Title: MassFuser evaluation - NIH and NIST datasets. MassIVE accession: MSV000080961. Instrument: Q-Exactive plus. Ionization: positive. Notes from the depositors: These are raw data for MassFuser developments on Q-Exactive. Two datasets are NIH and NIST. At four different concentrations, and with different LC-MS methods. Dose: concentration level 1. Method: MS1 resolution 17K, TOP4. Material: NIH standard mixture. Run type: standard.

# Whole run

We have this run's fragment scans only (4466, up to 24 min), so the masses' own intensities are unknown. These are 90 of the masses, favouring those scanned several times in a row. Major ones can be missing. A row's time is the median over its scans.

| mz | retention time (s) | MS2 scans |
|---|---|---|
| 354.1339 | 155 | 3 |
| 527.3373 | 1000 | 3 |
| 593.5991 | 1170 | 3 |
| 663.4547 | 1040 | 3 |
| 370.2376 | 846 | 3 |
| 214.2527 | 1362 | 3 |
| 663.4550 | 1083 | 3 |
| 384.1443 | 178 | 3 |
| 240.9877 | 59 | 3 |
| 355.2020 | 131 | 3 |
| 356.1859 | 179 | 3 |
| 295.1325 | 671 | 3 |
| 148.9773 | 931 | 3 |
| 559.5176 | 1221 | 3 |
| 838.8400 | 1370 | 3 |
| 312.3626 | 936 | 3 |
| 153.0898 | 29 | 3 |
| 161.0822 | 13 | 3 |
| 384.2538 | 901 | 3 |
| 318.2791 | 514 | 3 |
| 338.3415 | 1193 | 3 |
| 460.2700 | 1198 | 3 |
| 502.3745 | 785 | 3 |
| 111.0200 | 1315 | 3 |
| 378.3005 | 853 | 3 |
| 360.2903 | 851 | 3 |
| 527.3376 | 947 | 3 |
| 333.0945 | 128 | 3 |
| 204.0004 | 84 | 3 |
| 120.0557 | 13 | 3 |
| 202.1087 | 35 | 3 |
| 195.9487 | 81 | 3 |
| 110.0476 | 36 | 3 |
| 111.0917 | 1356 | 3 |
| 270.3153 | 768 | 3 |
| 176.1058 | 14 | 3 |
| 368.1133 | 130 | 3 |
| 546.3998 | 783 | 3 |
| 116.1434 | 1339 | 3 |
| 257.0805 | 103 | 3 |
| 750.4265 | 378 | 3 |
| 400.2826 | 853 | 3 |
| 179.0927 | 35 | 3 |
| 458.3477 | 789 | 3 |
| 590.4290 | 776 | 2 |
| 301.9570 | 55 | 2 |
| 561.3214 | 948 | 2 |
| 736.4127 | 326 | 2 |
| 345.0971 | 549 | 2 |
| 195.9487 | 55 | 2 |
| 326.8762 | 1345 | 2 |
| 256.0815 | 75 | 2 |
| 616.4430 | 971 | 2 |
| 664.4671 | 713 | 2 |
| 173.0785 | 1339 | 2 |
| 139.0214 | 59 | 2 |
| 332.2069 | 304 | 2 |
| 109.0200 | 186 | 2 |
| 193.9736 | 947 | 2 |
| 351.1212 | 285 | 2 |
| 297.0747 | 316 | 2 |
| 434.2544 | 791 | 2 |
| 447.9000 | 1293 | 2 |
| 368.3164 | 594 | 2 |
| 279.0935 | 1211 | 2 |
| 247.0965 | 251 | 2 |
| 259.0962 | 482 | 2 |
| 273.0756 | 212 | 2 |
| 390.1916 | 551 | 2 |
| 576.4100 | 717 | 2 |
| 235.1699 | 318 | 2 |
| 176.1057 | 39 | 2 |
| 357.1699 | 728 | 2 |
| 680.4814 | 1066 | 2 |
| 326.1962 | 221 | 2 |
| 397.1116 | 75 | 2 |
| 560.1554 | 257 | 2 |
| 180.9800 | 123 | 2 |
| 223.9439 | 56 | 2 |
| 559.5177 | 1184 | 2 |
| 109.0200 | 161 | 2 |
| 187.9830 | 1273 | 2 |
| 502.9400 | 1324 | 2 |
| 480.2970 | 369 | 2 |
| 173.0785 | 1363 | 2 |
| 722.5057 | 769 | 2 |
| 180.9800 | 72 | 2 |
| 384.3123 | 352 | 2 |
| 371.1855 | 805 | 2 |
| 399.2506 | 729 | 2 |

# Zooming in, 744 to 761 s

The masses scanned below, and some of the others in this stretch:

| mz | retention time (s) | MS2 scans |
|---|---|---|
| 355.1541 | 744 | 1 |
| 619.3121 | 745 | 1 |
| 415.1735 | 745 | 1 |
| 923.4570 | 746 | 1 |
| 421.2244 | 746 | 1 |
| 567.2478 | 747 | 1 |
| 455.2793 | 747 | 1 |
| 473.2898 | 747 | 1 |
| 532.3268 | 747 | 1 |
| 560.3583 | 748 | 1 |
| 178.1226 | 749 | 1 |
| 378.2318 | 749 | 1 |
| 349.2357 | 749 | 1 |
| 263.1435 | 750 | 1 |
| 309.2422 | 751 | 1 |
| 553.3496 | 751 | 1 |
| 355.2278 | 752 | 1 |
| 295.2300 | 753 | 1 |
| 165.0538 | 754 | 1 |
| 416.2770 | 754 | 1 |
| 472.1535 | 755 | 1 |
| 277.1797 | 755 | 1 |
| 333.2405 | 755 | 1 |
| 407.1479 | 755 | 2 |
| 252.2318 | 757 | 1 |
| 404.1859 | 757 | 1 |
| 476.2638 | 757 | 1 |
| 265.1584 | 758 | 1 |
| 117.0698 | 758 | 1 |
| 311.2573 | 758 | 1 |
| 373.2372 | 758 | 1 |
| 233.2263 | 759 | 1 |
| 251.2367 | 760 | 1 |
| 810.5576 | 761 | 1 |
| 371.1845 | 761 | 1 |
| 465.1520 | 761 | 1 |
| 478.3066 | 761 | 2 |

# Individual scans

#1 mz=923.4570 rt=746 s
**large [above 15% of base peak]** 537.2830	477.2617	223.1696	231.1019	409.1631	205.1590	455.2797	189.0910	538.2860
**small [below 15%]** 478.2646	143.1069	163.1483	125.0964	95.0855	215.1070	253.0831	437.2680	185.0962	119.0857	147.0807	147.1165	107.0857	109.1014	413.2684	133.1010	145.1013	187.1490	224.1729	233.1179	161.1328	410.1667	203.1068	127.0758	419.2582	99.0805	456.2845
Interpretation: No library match. No confident formula. Fragments with one fitting formula: 163.1483 C12H19+, 147.1165 C11H15+, 143.1069 C8H15O2+, 125.0964 C8H13O+, 119.0857 C9H11+, 109.1014 C8H13+, 107.0857 C8H11+, 95.0855 C7H11+.

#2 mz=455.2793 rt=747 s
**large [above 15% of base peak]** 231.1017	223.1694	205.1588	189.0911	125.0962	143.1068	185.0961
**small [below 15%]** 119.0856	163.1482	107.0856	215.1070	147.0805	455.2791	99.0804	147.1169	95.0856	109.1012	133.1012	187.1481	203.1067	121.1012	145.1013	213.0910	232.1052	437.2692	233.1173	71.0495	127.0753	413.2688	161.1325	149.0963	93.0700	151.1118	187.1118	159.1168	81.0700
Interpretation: The ion is C28H39O5+. Confidence 1.00.
Fragment ions: m/z 71.0495 C4H7O+; m/z 81.0700 C6H9+; m/z 93.0700 C7H9+; m/z 95.0856 C7H11+; m/z 99.0804 C6H11O+; m/z 107.0856 C8H11+; m/z 109.1012 C8H13+; m/z 119.0856 C9H11+; m/z 121.1012 C9H13+; m/z 125.0962 C8H13O+; m/z 127.0753 C7H11O2+; m/z 133.1012 C10H13+; m/z 143.1068 C8H15O2+; m/z 145.1013 C11H13+; m/z 147.0805 C10H11O+; m/z 147.1169 C11H15+; m/z 149.0963 C10H13O+; m/z 151.1118 C10H15O+; m/z 159.1168 C12H15+; m/z 161.1325 C12H17+; m/z 163.1482 C12H19+; m/z 185.0961 C13H13O+; m/z 187.1118 C13H15O+; m/z 187.1481 C14H19+; m/z 189.0911 C12H13O2+; m/z 203.1067 C13H15O2+; m/z 205.1588 C14H21O+; m/z 213.0910 C14H13O2+; m/z 215.1070 C14H15O2+; m/z 223.1694 C14H23O2+; m/z 231.1017 C14H15O3+; m/z 233.1173 C14H17O3+; m/z 413.2688 C26H37O4+ (loss of C2H2O); m/z 437.2692 C28H37O4+ (loss of H2O); m/z 455.2791 C28H39O5+ precursor

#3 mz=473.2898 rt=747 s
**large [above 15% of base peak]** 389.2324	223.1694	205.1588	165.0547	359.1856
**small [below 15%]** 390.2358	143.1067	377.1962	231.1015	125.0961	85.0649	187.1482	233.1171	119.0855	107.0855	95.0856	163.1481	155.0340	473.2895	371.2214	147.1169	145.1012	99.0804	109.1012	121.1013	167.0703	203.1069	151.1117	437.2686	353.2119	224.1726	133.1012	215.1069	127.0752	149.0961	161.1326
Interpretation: The ion is C28H41O6+. Confidence 0.99.
Fragment ions: m/z 85.0649 C5H9O+; m/z 95.0856 C7H11+; m/z 107.0855 C8H11+; m/z 119.0855 C9H11+; m/z 125.0961 C8H13O+; m/z 143.1067 C8H15O2+; m/z 145.1012 C11H13+; m/z 147.1169 C11H15+; m/z 155.0340 C7H7O4+; m/z 163.1481 C12H19+; m/z 165.0547 C9H9O3+; m/z 187.1482 C14H19+; m/z 205.1588 C14H21O+; m/z 223.1694 C14H23O2+; m/z 231.1015 C14H15O3+; m/z 233.1171 C14H17O3+; m/z 359.1856 C21H27O5+; m/z 371.2214 C23H31O4+; m/z 377.1962 C21H29O6+ (loss of C7H12); m/z 389.2324 C23H33O5+ (loss of C5H8O); m/z 473.2895 C28H41O6+ precursor

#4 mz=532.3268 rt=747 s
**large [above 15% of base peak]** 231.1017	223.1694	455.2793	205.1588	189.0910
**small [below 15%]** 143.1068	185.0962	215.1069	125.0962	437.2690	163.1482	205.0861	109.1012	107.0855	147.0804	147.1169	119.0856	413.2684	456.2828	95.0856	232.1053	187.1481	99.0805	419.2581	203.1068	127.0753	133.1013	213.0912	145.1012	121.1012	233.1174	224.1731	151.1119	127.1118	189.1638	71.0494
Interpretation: Likely formula C30H42O7 ([M+NH4]+, ion C30H46NO7+). Confidence 0.99.
Fragment ions: m/z 71.0494 C4H7O+; m/z 95.0856 C7H11+; m/z 99.0805 C6H11O+; m/z 107.0855 C8H11+; m/z 109.1012 C8H13+; m/z 119.0856 C9H11+; m/z 121.1012 C9H13+; m/z 125.0962 C8H13O+; m/z 127.0753 C7H11O2+; m/z 127.1118 C8H15O+; m/z 133.1013 C10H13+; m/z 143.1068 C8H15O2+; m/z 145.1012 C11H13+; m/z 147.0804 C10H11O+; m/z 147.1169 C11H15+; m/z 151.1119 C10H15O+; m/z 163.1482 C12H19+; m/z 185.0962 C13H13O+; m/z 187.1481 C14H19+; m/z 189.0910 C12H13O2+; m/z 189.1638 C14H21+; m/z 203.1068 C13H15O2+; m/z 205.0861 C12H13O3+; m/z 205.1588 C14H21O+; m/z 213.0912 C14H13O2+; m/z 215.1069 C14H15O2+; m/z 223.1694 C14H23O2+; m/z 231.1017 C14H15O3+; m/z 233.1174 C14H17O3+; m/z 413.2684 C26H37O4+; m/z 419.2581 C28H35O3+; m/z 437.2690 C28H37O4+; m/z 455.2793 C28H39O5+ (loss of C2H7NO2)
Structure candidates for C30H42O7 [M+NH4]+, most likely first: Stemphone C, CC=C(C)C(OC(C)=O)C(C)C1=CC(=O)C2=C(OC3(C)CCC4OC(C(C)(C)O)CCC4(C)C3C2)C1=O 0.43; Anhydrocochlioquinone A, CCC(C)C(OC(C)=O)C(C)C1=CC(=O)C2=C(OC3C(=C2)C2(C)CCC(C(C)(C)O)OC2CC3C)C1=O 0.06; not listed 0.51

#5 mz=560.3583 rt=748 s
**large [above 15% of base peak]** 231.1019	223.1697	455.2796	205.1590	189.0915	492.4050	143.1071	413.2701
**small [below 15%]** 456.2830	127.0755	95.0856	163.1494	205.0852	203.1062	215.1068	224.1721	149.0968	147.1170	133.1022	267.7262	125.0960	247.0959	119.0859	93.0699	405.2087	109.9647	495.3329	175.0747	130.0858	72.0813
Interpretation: Likely formula C32H46O7 ([M+NH4]+, ion C32H50NO7+). Confidence 0.98.
Fragment ions: m/z 93.0699 C7H9+; m/z 95.0856 C7H11+; m/z 119.0859 C9H11+; m/z 125.0960 C8H13O+; m/z 127.0755 C7H11O2+; m/z 133.1022 C10H13+; m/z 143.1071 C8H15O2+; m/z 147.1170 C11H15+; m/z 149.0968 C10H13O+; m/z 175.0747 C11H11O2+; m/z 189.0915 C12H13O2+; m/z 203.1062 C13H15O2+; m/z 205.0852 C12H13O3+; m/z 205.1590 C14H21O+; m/z 215.1068 C14H15O2+; m/z 223.1697 C14H23O2+; m/z 231.1019 C14H15O3+; m/z 247.0959 C14H15O4+; m/z 413.2701 C26H37O4+; m/z 455.2796 C28H39O5+; m/z 495.3329 C28H47O7+ (loss of C4H3N)
Structure candidates for C32H46O7 [M+NH4]+, most likely first: CC=C(C)C(OC(=O)CCC)C(C)C1=CC(=O)C2=C(OC3(C)CCC4OC(C(C)(C)O)CCC4(C)C3C2)C1=O 0.22; not listed 0.78

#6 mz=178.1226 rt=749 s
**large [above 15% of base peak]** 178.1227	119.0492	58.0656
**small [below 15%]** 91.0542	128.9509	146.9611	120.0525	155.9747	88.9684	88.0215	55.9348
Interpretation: The ion is C11H16NO+. Confidence 1.00.
Fragment ions: m/z 58.0656 C3H8N+; m/z 91.0542 C7H7+ (loss of C4H9NO); m/z 119.0492 C8H7O+ (loss of C3H9N); m/z 178.1227 C11H16NO+ precursor
Structure candidates for C11H16NO [M]+, most likely first: (3-formylphenyl)methyl-trimethylazanium, C[N+](C)(C)Cc1cccc(C=O)c1 0.34; (2-formylphenyl)methyl-trimethylazanium, C[N+](C)(C)Cc1ccccc1C=O 0.27; trimethyl(phenacyl)azanium, C[N+](C)(C)CC(=O)c1ccccc1 0.16; (4-formylphenyl)methyl-trimethylazanium, C[N+](C)(C)Cc1ccc(C=O)cc1 0.04; not listed 0.19

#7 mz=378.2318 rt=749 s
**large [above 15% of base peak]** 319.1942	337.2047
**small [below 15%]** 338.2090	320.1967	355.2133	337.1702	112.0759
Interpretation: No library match. Tentative formulas, best first: C18H36NO5S+, score 0.30.

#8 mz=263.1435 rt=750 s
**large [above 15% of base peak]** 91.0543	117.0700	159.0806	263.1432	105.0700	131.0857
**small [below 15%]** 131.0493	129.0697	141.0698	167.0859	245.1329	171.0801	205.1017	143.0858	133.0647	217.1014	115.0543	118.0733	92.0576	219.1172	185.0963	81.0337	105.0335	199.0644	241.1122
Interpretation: The ion is C19H19O+. Confidence 1.00. Class: Diarylheptanoids.
Fragment ions: m/z 91.0543 C7H7+; m/z 105.0700 C8H9+; m/z 117.0700 C9H9+; m/z 129.0697 C10H9+; m/z 131.0493 C9H7O+; m/z 131.0857 C10H11+; m/z 141.0698 C11H9+; m/z 159.0806 C11H11O+; m/z 167.0859 C13H11+ (loss of C6H8O); m/z 171.0801 C12H11O+ (loss of C7H8); m/z 205.1017 C16H13+ (loss of C3H6O); m/z 245.1329 C19H17+ (loss of H2O); m/z 263.1432 C19H19O+ precursor

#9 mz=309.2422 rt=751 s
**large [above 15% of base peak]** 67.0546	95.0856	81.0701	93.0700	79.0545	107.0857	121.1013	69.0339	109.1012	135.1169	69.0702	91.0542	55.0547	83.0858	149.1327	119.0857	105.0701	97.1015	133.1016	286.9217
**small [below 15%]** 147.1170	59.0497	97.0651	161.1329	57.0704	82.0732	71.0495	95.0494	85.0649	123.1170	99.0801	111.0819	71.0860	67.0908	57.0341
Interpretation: The ion is C19H33O3+. Confidence 1.00.
Fragment ions: m/z 55.0547 C4H7+; m/z 57.0704 C4H9+; m/z 59.0497 C3H7O+; m/z 67.0546 C5H7+; m/z 69.0339 C4H5O+; m/z 69.0702 C5H9+; m/z 71.0495 C4H7O+; m/z 79.0545 C6H7+; m/z 81.0701 C6H9+; m/z 83.0858 C6H11+; m/z 85.0649 C5H9O+; m/z 91.0542 C7H7+; m/z 93.0700 C7H9+; m/z 95.0494 C6H7O+; m/z 95.0856 C7H11+; m/z 97.0651 C6H9O+; m/z 97.1015 C7H13+; m/z 105.0701 C8H9+; m/z 107.0857 C8H11+; m/z 109.1012 C8H13+; m/z 119.0857 C9H11+; m/z 121.1013 C9H13+; m/z 133.1016 C10H13+; m/z 135.1169 C10H15+; m/z 147.1170 C11H15+; m/z 149.1327 C11H17+; m/z 161.1329 C12H17+

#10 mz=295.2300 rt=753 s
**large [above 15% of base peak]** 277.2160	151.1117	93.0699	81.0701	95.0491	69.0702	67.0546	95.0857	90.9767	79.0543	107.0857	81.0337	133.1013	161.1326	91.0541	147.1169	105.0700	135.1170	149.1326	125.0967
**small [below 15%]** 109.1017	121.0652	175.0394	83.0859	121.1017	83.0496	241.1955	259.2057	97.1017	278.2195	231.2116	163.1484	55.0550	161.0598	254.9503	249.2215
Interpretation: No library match. No confident formula. Fragments with one fitting formula: 95.0857 C7H11+, 95.0491 C6H7O+, 93.0699 C7H9+, 91.0541 C7H7+, 83.0859 C6H11+, 83.0496 C5H7O+, 81.0701 C6H9+, 81.0337 C5H5O+, 79.0543 C6H7+, 69.0702 C5H9+, 67.0546 C5H7+, 55.0550 C4H7+. Possible markers: 91.0541 (benzyl or tropylium).

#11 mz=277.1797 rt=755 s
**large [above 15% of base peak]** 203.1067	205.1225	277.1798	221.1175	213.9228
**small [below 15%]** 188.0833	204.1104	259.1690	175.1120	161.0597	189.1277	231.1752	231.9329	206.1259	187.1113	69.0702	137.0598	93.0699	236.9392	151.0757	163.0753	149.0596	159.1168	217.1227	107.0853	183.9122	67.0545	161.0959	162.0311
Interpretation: The ion is C17H25O3+. Possibly formed in the source. Confidence 0.99.
Fragment ions: m/z 161.0597 C10H9O2+; m/z 175.1120 C12H15O+; m/z 188.0833 C12H12O2+•; m/z 189.1277 C13H17O+ (loss of C4H8O2); m/z 203.1067 C13H15O2+ (loss of C4H10O); m/z 205.1225 C13H17O2+ (loss of C4H8O); m/z 221.1175 C13H17O3+ (loss of C4H8); m/z 231.1752 C16H23O+ (loss of CH2O2); m/z 259.1690 C17H23O2+ (loss of H2O); m/z 277.1798 C17H25O3+ precursor

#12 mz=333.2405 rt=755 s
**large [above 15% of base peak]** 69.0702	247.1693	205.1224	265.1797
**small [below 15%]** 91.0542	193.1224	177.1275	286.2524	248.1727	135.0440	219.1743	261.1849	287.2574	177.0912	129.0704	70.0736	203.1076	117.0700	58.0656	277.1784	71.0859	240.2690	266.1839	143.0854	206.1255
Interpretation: The ion is C19H34NaO3+. Another ion of the same compound would help confirm this. Confidence 0.98.
Fragment ions: m/z 69.0702 C5H9+; m/z 91.0542 C7H7+; m/z 177.1275 C12H17O+; m/z 193.1224 C12H17O2+; m/z 219.1743 C15H23O+

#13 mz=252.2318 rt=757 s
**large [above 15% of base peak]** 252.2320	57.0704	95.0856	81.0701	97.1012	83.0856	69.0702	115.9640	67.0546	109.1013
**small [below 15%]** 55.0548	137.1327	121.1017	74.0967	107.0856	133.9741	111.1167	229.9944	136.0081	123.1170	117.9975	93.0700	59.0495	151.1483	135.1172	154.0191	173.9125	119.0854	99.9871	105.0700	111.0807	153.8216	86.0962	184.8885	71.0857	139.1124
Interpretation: Tentatively the lipid FA 12:2 amide of isobutylamine (C16H29NO, [M+H]+). Confidence 0.50.
Fragment ions: m/z 55.0548 C4H7+; m/z 57.0704 C4H9+; m/z 59.0495 C3H7O+; m/z 67.0546 C5H7+; m/z 69.0702 C5H9+; m/z 71.0857 C5H11+; m/z 74.0967 C4H12N+; m/z 81.0701 C6H9+; m/z 83.0856 C6H11+; m/z 86.0962 C5H12N+; m/z 93.0700 C7H9+; m/z 95.0856 C7H11+; m/z 97.1012 C7H13+; m/z 105.0700 C8H9+; m/z 107.0856 C8H11+; m/z 109.1013 C8H13+; m/z 111.0807 C7H11O+; m/z 111.1167 C8H15+; m/z 119.0854 C9H11+; m/z 121.1017 C9H13+; m/z 123.1170 C9H15+; m/z 135.1172 C10H15+; m/z 137.1327 C10H17+; m/z 139.1124 C9H15O+; m/z 151.1483 C11H19+; m/z 252.2320 C16H30NO+ precursor

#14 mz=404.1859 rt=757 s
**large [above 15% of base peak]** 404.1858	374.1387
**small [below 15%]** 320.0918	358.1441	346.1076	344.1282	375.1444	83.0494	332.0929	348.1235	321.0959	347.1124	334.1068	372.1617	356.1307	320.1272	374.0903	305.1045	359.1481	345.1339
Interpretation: The ion is C25H26NO4+. Confidence 0.95.
Fragment ions: m/z 83.0494 C5H7O+; m/z 320.0918 C19H14NO4+ (loss of C6H12); m/z 332.0929 C20H14NO4+ (loss of C5H12); m/z 334.1068 C20H16NO4+ (loss of C5H10); m/z 344.1282 C22H18NO3+ (loss of C3H8O); m/z 346.1076 C21H16NO4+ (loss of C4H10); m/z 348.1235 C21H18NO4+ (loss of C4H8); m/z 358.1441 C23H20NO3+ (loss of C2H6O); m/z 374.1387 C23H20NO4+ (loss of C2H6); m/z 404.1858 C25H26NO4+ precursor
Structure candidates for C25H26NO4 [M]+, most likely first: COc1ccc2c(CC=C(C)C)c3[n+](cc2c1OC)CCc1cc2c(cc1-3)OCO2 0.18; not listed 0.82

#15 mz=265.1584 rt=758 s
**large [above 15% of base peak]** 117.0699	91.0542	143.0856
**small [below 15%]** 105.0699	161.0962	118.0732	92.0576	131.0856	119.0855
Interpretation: The ion is C19H21O+. Confidence 1.00.
Fragment ions: m/z 91.0542 C7H7+; m/z 105.0699 C8H9+; m/z 117.0699 C9H9+; m/z 143.0856 C11H11+; m/z 161.0962 C11H13O+
Structure candidates, most likely first: DAH-3-Keto-4-en, O=C(C=CCCc1ccccc1)CCc1ccccc1 as [M+H]+ 0.17; 5-hydroxy-1,7-diphenylheptan-3-one, O=C(CCc1ccccc1)CC(O)CCc1ccccc1 as [M+H-H2O]+ 0.03; not listed 0.80

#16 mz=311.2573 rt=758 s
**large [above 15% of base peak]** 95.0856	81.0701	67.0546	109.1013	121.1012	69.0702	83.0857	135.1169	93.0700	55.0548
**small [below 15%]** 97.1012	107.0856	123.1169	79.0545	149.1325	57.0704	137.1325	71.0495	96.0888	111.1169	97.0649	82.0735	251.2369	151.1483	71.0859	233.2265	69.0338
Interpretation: The ion is C19H35O3+. Confidence 1.00. Class: Fatty Acyls.
Fragment ions: m/z 55.0548 C4H7+; m/z 57.0704 C4H9+; m/z 67.0546 C5H7+; m/z 69.0702 C5H9+; m/z 71.0495 C4H7O+; m/z 79.0545 C6H7+; m/z 81.0701 C6H9+; m/z 83.0857 C6H11+; m/z 93.0700 C7H9+; m/z 95.0856 C7H11+; m/z 97.1012 C7H13+; m/z 107.0856 C8H11+; m/z 109.1013 C8H13+; m/z 121.1012 C9H13+; m/z 123.1169 C9H15+; m/z 135.1169 C10H15+; m/z 137.1325 C10H17+; m/z 149.1325 C11H17+

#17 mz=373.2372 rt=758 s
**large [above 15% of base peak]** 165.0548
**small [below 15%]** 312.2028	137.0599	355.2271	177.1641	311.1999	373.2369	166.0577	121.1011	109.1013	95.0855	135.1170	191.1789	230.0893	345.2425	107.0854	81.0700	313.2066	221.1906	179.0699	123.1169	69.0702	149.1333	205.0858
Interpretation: Level 2: LL-Z1272.Episilon | C23H32O4 | [M+H]+ | c1c(C)c(C=O)c(O)c(CC=C(C)CCC2(C)C(C)CCC(=O)C2C)c1O No standard was run, so an isomer is possible. Class: Organic oxygen compounds > Organooxygen compounds.
Fragment ions: m/z 81.0700 C6H9+; m/z 95.0855 C7H11+; m/z 107.0854 C8H11+; m/z 109.1013 C8H13+; m/z 121.1011 C9H13+; m/z 123.1169 C9H15+; m/z 135.1170 C10H15+; m/z 137.0599 C8H9O2+; m/z 149.1333 C11H17+; m/z 165.0548 C9H9O3+ (*Cc1c(O)cc(C)c(C=O)c1O); m/z 177.1641 C13H21+; m/z 179.0699 C10H11O3+; m/z 191.1789 C14H23+; m/z 205.0858 C12H13O3+ (*C(C)=CCc1c(O)cc(C)c(C=O)c1O); m/z 221.1906 C15H25O+ (*CC=C(C)CCC1(C)C(C)CCC(=O)C1C); m/z 345.2425 C22H33O3+ (loss of CO); m/z 355.2271 C23H31O3+ (loss of H2O); m/z 373.2369 C23H33O4+ precursor

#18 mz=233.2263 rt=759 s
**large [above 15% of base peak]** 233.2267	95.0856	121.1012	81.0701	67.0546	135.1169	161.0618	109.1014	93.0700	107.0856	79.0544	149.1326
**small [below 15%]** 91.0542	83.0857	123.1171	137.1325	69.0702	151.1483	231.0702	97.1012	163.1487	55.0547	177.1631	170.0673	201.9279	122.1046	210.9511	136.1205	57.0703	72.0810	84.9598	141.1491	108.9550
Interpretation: The ion is C17H29+. Confidence 1.00.
Fragment ions: m/z 55.0547 C4H7+; m/z 67.0546 C5H7+; m/z 69.0702 C5H9+; m/z 79.0544 C6H7+; m/z 81.0701 C6H9+; m/z 83.0857 C6H11+; m/z 91.0542 C7H7+; m/z 93.0700 C7H9+; m/z 95.0856 C7H11+; m/z 97.1012 C7H13+; m/z 107.0856 C8H11+; m/z 109.1014 C8H13+; m/z 121.1012 C9H13+; m/z 123.1171 C9H15+; m/z 135.1169 C10H15+ (loss of C7H14); m/z 137.1325 C10H17+ (loss of C7H12); m/z 149.1326 C11H17+ (loss of C6H12); m/z 151.1483 C11H19+ (loss of C6H10); m/z 163.1487 C12H19+ (loss of C5H10); m/z 177.1631 C13H21+ (loss of C4H8); m/z 233.2267 C17H29+ precursor
Structure candidates for C17H30O [M+H-H2O]+, most likely first: heptadeca-7,9,12-trien-6-ol, CCCCC=CCC=CC=CC(O)CCCCC 0.10; C=CCCCCCC(O)C=CC=CCCCCC (in silico) 0.04; not listed 0.86

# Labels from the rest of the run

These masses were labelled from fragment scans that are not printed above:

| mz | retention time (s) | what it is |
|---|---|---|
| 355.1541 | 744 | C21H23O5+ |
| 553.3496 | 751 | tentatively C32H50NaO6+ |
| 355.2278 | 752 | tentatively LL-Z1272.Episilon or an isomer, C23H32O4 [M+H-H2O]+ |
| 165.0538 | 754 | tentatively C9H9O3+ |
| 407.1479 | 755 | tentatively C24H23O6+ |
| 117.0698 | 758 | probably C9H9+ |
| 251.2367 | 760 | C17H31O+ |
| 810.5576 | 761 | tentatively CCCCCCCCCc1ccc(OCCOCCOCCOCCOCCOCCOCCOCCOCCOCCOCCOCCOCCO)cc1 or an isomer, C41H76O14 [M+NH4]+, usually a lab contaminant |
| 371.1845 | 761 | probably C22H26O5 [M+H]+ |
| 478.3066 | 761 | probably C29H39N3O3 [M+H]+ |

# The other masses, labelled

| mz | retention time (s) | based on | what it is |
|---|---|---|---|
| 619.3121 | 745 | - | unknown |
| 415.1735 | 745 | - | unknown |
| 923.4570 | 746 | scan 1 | unknown |
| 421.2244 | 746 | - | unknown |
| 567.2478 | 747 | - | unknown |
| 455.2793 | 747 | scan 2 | C28H39O5+ |
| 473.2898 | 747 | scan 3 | C28H41O6+ |
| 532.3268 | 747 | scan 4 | probably C30H42O7 [M+NH4]+ |
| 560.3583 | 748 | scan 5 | probably C32H46O7 [M+NH4]+ |
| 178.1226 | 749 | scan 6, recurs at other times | C11H16NO+ (perhaps background, or a peak's tail) |
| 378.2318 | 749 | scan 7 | unknown |
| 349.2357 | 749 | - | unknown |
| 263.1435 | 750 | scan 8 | C19H19O+ |
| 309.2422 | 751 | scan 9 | C19H33O3+ |
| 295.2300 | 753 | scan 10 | unknown |
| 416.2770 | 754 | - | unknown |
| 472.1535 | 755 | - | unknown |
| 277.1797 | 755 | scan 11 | C17H25O3+ |
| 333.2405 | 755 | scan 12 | probably C19H34NaO3+ |
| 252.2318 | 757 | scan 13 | tentatively FA 12:2 amide of isobutylamine, C16H29NO [M+H]+ |
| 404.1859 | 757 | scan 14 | C25H26NO4+ |
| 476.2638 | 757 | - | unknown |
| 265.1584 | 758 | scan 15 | C19H21O+ |
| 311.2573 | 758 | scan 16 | C19H35O3+ |
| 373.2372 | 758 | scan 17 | putatively LL-Z1272.Episilon, C23H32O4 [M+H]+ |
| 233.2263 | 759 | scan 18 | C17H29+ |
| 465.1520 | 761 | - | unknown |